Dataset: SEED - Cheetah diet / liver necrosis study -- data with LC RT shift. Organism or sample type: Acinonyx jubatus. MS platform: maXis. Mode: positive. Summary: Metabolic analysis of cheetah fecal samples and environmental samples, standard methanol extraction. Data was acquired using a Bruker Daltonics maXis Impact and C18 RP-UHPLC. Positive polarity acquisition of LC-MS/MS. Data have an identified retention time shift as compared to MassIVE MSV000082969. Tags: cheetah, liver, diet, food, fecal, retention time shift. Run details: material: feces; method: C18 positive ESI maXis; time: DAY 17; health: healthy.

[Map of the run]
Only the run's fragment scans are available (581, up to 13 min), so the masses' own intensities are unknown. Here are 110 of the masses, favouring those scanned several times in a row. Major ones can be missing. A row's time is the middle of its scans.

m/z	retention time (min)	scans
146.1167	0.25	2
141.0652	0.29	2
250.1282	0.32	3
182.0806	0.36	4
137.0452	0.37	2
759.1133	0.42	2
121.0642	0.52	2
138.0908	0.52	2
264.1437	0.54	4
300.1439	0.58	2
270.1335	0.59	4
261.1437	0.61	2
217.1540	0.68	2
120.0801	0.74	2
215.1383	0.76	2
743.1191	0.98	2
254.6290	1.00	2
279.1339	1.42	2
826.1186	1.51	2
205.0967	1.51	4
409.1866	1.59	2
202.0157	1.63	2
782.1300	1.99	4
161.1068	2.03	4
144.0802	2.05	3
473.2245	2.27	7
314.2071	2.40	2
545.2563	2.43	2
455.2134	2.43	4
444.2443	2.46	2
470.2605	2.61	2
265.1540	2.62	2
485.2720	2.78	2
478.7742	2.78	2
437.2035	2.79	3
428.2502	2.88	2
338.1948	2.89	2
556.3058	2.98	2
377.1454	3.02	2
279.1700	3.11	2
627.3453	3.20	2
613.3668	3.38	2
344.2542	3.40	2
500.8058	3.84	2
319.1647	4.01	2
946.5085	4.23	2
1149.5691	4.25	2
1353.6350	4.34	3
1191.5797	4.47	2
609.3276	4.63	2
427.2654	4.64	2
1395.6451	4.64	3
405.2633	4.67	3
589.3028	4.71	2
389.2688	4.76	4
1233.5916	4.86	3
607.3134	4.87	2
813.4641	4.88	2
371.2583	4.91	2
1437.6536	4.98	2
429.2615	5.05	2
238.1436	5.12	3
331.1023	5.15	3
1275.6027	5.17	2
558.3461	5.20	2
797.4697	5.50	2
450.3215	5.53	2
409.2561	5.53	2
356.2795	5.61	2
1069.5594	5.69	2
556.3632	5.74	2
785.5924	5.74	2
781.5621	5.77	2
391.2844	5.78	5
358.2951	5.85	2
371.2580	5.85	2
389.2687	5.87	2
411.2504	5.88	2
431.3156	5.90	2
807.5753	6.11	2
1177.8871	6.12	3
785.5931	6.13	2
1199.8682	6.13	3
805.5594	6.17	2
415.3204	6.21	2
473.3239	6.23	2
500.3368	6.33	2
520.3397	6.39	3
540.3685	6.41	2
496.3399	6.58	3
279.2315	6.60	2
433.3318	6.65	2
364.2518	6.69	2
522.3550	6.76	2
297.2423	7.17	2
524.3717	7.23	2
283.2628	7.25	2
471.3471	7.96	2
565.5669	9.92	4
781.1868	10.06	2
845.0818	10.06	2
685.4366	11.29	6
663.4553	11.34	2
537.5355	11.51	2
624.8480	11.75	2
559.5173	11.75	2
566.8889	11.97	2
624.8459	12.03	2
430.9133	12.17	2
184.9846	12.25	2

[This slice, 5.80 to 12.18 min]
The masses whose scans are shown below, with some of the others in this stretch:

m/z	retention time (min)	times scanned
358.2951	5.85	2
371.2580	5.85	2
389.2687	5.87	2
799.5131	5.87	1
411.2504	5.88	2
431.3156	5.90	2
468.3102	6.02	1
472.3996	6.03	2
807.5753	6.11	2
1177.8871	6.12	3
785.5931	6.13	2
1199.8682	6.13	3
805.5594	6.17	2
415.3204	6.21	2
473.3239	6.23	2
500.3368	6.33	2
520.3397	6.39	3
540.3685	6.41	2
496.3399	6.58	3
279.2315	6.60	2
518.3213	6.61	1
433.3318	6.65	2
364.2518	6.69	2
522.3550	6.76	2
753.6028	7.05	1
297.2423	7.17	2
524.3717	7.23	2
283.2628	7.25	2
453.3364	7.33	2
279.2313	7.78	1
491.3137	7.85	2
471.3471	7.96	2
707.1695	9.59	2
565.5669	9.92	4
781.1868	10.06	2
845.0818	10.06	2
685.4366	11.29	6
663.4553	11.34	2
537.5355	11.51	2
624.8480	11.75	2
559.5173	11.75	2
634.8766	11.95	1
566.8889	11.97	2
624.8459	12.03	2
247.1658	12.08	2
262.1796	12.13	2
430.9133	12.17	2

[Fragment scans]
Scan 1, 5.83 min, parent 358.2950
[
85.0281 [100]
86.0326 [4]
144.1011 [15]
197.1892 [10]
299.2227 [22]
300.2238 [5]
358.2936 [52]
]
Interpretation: The ion is C20H40NO4+. Confidence 1.00.
Fragment ions:
85.0281 = C4H5O2+
144.1011 = C7H14NO2+
197.1892 = C13H25O+
358.2936 = precursor

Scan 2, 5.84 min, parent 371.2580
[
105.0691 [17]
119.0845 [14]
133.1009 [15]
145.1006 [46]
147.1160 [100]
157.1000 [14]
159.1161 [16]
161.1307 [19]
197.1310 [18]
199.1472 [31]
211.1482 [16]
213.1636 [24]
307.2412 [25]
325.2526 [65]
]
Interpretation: The ion is C24H35O3+. Confidence 1.00.
Fragment ions:
105.0691 = C8H9+
119.0845 = C9H11+
133.1009 = C10H13+
145.1006 = C11H13+
147.1160 = C11H15+
157.1000 = C12H13+
159.1161 = C12H15+
197.1310 = C15H17+
199.1472 = C15H19+
213.1636 = C16H21+
307.2412 = C23H31+ loss of CH2O2 + H2O
325.2526 = C23H33O+ loss of CH2O2

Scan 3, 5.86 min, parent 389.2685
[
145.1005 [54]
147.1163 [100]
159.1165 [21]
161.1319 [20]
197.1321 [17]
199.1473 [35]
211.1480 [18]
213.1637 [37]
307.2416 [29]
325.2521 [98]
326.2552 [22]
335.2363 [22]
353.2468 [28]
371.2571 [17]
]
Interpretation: The ion is C24H37O4+. Confidence 1.00.
Fragment ions:
145.1005 = C11H13+
147.1163 = C11H15+
159.1165 = C12H15+
161.1319 = C12H17+
197.1321 = C15H17+
199.1473 = C15H19+
211.1480 = C16H19+
213.1637 = C16H21+
307.2416 = C23H31+
325.2521 = C23H33O+ loss of CH2O2 + H2O
335.2363 = C24H31O+ loss of 3 H2O
353.2468 = C24H33O2+ loss of 2 H2O
371.2571 = C24H35O3+ loss of H2O

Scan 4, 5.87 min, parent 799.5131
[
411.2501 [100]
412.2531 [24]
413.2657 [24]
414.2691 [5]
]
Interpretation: The ion is C48H72NaO8+. Confidence 1.00.

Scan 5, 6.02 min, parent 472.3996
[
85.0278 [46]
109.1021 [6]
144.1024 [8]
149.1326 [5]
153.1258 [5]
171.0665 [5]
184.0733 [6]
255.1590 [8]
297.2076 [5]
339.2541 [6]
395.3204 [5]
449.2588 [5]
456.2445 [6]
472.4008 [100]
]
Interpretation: Lipid: CAR 20:0;O (C27H53NO5, [M+H]+).
Fragment ions:
85.0278 = C4H5O2+
149.1326 = C11H17+
153.1258 = C10H17O+
255.1590 = C14H23O4+
472.4008 = precursor

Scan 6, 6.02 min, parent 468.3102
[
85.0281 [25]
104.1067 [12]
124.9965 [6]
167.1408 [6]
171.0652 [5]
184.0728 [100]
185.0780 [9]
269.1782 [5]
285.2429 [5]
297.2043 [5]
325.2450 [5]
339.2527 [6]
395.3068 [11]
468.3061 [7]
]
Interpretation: Lipid: LPC 14:0 (C22H46NO7P, [M+H]+).
Fragment ions:
85.0281 = C4H5O2+
104.1067 = C5H14NO+
171.0652 = C8H11O4+
184.0728 = C5H15NO4P+
339.2527 = C20H35O4+
468.3061 = precursor

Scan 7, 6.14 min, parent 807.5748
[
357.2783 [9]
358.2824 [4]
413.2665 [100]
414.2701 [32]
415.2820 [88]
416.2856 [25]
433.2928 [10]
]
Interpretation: The ion is C48H80NaO8+. Confidence 0.96.
Fragment ions:
357.2783 = C24H37O2+
413.2665 = C26H37O4+
415.2820 = C26H39O4+
433.2928 = C26H41O5+

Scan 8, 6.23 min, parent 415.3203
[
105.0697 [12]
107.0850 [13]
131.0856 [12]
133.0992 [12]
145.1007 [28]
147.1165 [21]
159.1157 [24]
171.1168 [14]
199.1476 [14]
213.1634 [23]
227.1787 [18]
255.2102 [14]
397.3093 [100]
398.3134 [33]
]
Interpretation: [M+H-2H2O]+, C27H46O5, OC1CC2CC(O)CCC2(C)C2CC(O)C3(C)C(C(C)CCCC(C)C(=O)O)CCC3C12, trihydroxycholestanoic acid [level 2].
Fragment ions:
105.0697 = C8H9+
107.0850 = C8H11+
131.0856 = C10H11+
145.1007 = C11H13+
147.1165 = C11H15+
159.1157 = C12H15+
171.1168 = C13H15+
199.1476 = C15H19+
213.1634 = C16H21+
227.1787 = C17H23+
255.2102 = C19H27+
397.3093 = C27H41O2+ loss of H2O

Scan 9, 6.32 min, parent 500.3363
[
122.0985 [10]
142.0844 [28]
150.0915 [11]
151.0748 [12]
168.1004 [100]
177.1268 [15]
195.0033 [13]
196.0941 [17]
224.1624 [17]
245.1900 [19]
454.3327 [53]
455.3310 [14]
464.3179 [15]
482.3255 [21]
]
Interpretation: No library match. No confident formula.

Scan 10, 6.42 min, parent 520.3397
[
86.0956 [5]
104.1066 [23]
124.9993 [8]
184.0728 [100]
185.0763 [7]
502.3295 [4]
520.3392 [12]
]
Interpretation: Fragments are those of a lysophosphatidylcholine. Mass fits LPC 18:2, C26H50NO7P, as [M+H]+. Double-bond position and branching are not determined.
Fragment ions:
86.0956 = C5H12N+
104.1066 = C5H14NO+
124.9993 = C2H6O4P+
184.0728 = C5H15NO4P+
520.3392 = precursor

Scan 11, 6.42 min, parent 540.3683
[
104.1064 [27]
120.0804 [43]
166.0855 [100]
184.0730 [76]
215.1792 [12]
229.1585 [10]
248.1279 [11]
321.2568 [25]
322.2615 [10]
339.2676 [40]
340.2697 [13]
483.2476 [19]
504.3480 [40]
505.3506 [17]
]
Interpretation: [M+H]+ of C33H49NO5. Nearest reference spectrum Phe-DCA, CC(CCC(=O)NC(Cc1ccccc1)C(=O)O)C1CCC2C3CCC4CC(O)CCC4(C)C3CC(O)C12C; the fit is partial, so an isomer is as likely. Alternative with the same formula: Phenylalanine conjugated chenodeoxycholic acid (CC(CCC(=O)NC(Cc1ccccc1)C(=O)O)C1CCC2C3C(O)CC4CC(O)CCC4(C)C3CCC12C).
Fragment ions:
120.0804 = C8H10N+
166.0855 = C9H12NO2+
215.1792 = C16H23+
229.1585 = C16H21O+
248.1279 = C14H18NO3+
321.2568 = C24H33+
339.2676 = C24H35O+

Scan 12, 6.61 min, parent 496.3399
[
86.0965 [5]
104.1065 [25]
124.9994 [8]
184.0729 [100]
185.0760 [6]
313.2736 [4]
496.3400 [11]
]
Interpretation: Lipid: LPC 16:0 (C24H50NO7P, [M+H]+).
Fragment ions:
86.0965 = C5H12N+
104.1065 = C5H14NO+
124.9994 = C2H6O4P+
184.0729 = C5H15NO4P+
313.2736 = C19H37O3+
496.3400 = precursor

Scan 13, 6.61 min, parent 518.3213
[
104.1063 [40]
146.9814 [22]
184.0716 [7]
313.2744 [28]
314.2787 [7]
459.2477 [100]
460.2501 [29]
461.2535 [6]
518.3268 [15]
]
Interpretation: Comes out with scan 12, and the two masses fit one molecule, C24H50NO7P, as [M+H]+ there and [M+Na]+ here. C24H50NO7P, [M+Na]+: LPC 16:0 or an isomer (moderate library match).
Fragment ions:
104.1063 = C5H14NO+
146.9814 = C2H5NaO4P+
313.2744 = C22H35N+•
459.2477 = C21H41NaO7P+ loss of C3H9N

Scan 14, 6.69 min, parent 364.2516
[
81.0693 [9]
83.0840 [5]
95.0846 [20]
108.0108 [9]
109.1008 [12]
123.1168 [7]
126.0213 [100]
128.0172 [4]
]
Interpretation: [M+H]+ of Tau-C16:0 (C18H37NO4S); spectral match. CCCCCCCCCCCCCCCC(=O)NCCS(=O)(=O)O Branching and double-bond position are not determined by this spectrum.
Fragment ions:
81.0693 = C6H9+
95.0846 = C7H11+
108.0108 = C2H6NO2S+
109.1008 = C8H13+
123.1168 = C9H15+
126.0213 = C2H8NO3S+

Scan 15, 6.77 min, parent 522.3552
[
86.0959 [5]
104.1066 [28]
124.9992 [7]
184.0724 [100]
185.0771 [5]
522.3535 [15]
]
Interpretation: lysophosphatidylcholine; LPC 18:1; C26H52NO7P; [M+H]+.
Fragment ions:
86.0959 = C5H12N+
104.1066 = C5H14NO+
124.9992 = C2H6O4P+
184.0724 = C5H15NO4P+
522.3535 = precursor

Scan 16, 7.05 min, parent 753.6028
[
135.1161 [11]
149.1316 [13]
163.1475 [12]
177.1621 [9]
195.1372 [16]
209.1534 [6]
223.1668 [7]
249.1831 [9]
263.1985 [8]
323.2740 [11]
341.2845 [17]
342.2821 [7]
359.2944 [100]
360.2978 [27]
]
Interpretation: The ion is C48H81O6+. Confidence 1.00.
Fragment ions:
135.1161 = C10H15+
149.1316 = C11H17+
163.1475 = C12H19+
177.1621 = C13H21+
195.1372 = C12H19O2+
209.1534 = C13H21O2+
249.1831 = C16H25O2+
263.1985 = C17H27O2+
359.2944 = C24H39O2+

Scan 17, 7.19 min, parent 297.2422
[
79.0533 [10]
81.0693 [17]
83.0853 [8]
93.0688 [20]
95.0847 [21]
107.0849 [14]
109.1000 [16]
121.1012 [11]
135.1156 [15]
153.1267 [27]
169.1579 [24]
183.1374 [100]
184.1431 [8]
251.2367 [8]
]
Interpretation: The ion is C18H33O3+. Confidence 1.00.
Fragment ions:
79.0533 = C6H7+
81.0693 = C6H9+
83.0853 = C6H11+
93.0688 = C7H9+
95.0847 = C7H11+
107.0849 = C8H11+
109.1000 = C8H13+
121.1012 = C9H13+
135.1156 = C10H15+
153.1267 = C10H17O+
169.1579 = C11H21O+
183.1374 = C11H19O2+
251.2367 = C17H31O+ loss of CH2O2

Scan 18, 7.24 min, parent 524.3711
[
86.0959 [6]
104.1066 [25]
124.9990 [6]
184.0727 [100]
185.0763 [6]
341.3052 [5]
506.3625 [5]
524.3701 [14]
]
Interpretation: Level 3: LPC 18:0 | C26H54NO7P | [M+H]+.
Fragment ions:
86.0959 = C5H12N+
104.1066 = C5H14NO+
124.9990 = C2H6O4P+
184.0727 = C5H15NO4P+
524.3701 = precursor

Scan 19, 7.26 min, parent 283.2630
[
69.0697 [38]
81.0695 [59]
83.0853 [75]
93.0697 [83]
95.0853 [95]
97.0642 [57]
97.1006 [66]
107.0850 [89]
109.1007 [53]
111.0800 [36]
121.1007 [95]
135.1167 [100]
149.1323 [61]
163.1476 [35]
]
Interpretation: The ion is C18H35O2+. Confidence 1.00. Likely class: Fatty Acyls.
Fragment ions:
69.0697 = C5H9+
81.0695 = C6H9+
83.0853 = C6H11+
93.0697 = C7H9+
95.0853 = C7H11+
97.0642 = C6H9O+
97.1006 = C7H13+
107.0850 = C8H11+
109.1007 = C8H13+
111.0800 = C7H11O+
121.1007 = C9H13+
135.1167 = C10H15+
149.1323 = C11H17+

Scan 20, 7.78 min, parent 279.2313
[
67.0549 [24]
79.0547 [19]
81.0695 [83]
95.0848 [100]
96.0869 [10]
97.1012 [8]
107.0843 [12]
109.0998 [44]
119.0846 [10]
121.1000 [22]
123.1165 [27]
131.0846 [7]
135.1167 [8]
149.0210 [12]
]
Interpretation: The ion is C18H31O2+. Confidence 1.00. Likely class: Fatty Acyls.
Fragment ions:
67.0549 = C5H7+
79.0547 = C6H7+
81.0695 = C6H9+
95.0848 = C7H11+
97.1012 = C7H13+
107.0843 = C8H11+
109.0998 = C8H13+
119.0846 = C9H11+
121.1000 = C9H13+
123.1165 = C9H15+
131.0846 = C10H11+
135.1167 = C10H15+

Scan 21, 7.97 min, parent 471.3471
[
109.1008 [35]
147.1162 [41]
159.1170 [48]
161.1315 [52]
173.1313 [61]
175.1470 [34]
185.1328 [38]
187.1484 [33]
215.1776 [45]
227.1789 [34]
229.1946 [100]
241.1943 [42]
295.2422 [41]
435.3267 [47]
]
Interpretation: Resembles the [M+H]+ spectrum of Trametenolic acid (CC(C)=CCCC(C(=O)O)C1CCC2(C)C3=C(CCC12C)C1(C)CCC(O)C(C)(C)C1CC3, m/z 457.3676); the precursor differs by +O -H2. Formula C30H46O4, [M+H]+. The scaffold is a hypothesis.
Fragment ions:
109.1008 = C8H13+
147.1162 = C11H15+
159.1170 = C12H15+
161.1315 = C12H17+
173.1313 = C13H17+
175.1470 = C13H19+
215.1776 = C16H23+
227.1789 = C17H23+
229.1946 = C17H25+
241.1943 = C18H25+

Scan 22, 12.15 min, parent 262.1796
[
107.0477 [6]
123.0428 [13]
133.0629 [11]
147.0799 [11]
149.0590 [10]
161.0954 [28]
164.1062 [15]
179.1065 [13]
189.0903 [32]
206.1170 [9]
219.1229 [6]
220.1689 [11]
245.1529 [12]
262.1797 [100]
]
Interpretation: The ion is C16H24NO2+. Confidence 0.98.
Fragment ions:
107.0477 = C7H7O+
123.0428 = C7H7O2+
147.0799 = C10H11O+
149.0590 = C9H9O2+
161.0954 = C11H13O+
164.1062 = C10H14NO+ loss of C6H10O
179.1065 = C11H15O2+ loss of C5H9N
189.0903 = C12H13O2+ loss of C4H11N
206.1170 = C12H16NO2+ loss of C4H8
220.1689 = C14H22NO+ loss of C2H2O
245.1529 = C16H21O2+ loss of NH3
262.1797 = precursor

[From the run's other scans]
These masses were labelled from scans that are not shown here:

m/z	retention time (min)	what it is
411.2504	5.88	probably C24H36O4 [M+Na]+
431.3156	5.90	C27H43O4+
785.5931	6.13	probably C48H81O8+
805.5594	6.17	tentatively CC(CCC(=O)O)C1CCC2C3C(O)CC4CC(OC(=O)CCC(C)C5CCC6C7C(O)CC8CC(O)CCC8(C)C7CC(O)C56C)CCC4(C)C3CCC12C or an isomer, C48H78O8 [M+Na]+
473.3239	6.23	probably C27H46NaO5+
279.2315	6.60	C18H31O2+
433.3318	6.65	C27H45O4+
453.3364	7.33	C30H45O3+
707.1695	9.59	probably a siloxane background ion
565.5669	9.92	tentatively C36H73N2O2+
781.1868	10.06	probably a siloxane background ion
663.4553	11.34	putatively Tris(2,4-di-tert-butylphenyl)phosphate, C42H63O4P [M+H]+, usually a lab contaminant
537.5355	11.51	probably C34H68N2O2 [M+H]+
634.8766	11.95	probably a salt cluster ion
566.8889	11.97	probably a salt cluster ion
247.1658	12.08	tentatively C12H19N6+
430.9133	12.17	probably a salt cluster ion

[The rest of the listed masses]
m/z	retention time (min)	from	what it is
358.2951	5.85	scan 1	C20H40NO4+
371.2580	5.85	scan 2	C24H35O3+
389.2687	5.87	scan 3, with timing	probably [M+H]+ of the molecule that gives 411.2504 (C24H36O4)
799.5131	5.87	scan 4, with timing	probably [2M+Na]+ of the molecule that gives 411.2504 (C24H36O4)
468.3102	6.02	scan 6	LPC 14:0, C22H46NO7P [M+H]+
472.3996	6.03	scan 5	CAR 20:0;O, C27H53NO5 [M+H]+
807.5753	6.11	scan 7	C48H80NaO8+
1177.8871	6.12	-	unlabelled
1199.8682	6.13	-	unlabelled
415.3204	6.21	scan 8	putatively trihydroxycholestanoic acid, C27H46O5 [M+H-2H2O]+
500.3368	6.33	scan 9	unlabelled
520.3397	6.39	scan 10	LPC 18:2, C26H50NO7P [M+H]+
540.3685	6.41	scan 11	tentatively Phe-DCA or an isomer, C33H49NO5 [M+H]+
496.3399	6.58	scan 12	LPC 16:0, C24H50NO7P [M+H]+
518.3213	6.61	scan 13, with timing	probably [M+Na]+ of the molecule that gives 496.3399 (LPC 16:0)
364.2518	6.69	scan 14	putatively Tau-C16:0 or an isomer, C18H37NO4S [M+H]+
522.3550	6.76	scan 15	LPC 18:1, C26H52NO7P [M+H]+
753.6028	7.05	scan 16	C48H81O6+
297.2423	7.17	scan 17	C18H33O3+
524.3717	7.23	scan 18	LPC 18:0, C26H54NO7P [M+H]+
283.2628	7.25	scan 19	C18H35O2+
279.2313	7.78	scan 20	C18H31O2+
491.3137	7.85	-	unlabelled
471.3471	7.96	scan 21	probably C30H46O4 [M+H]+
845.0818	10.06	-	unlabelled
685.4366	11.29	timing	probably [M+Na]+ of the molecule that gives 663.4553 (putatively Tris(2,4-di-tert-butylphenyl)phosphate), usually a lab contaminant
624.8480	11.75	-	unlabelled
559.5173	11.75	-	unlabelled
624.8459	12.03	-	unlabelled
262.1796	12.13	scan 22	C16H24NO2+

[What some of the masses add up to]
- At 5.88 min, 3 masses probably come from one molecule, C24H36O4: 411.2504 [M+Na]+, 389.2687 [M+H]+ and 799.5131 [2M+Na]+.
- At 6.58 min, 2 masses probably come from one molecule, LPC 16:0 (C24H50NO7P): 496.3399 [M+H]+ and 518.3213 [M+Na]+.
- At 11.34 min, 2 masses probably come from one molecule, putatively Tris(2,4-di-tert-butylphenyl)phosphate (C42H63O4P), usually a lab contaminant: 663.4553 [M+H]+ and 685.4366 [M+Na]+.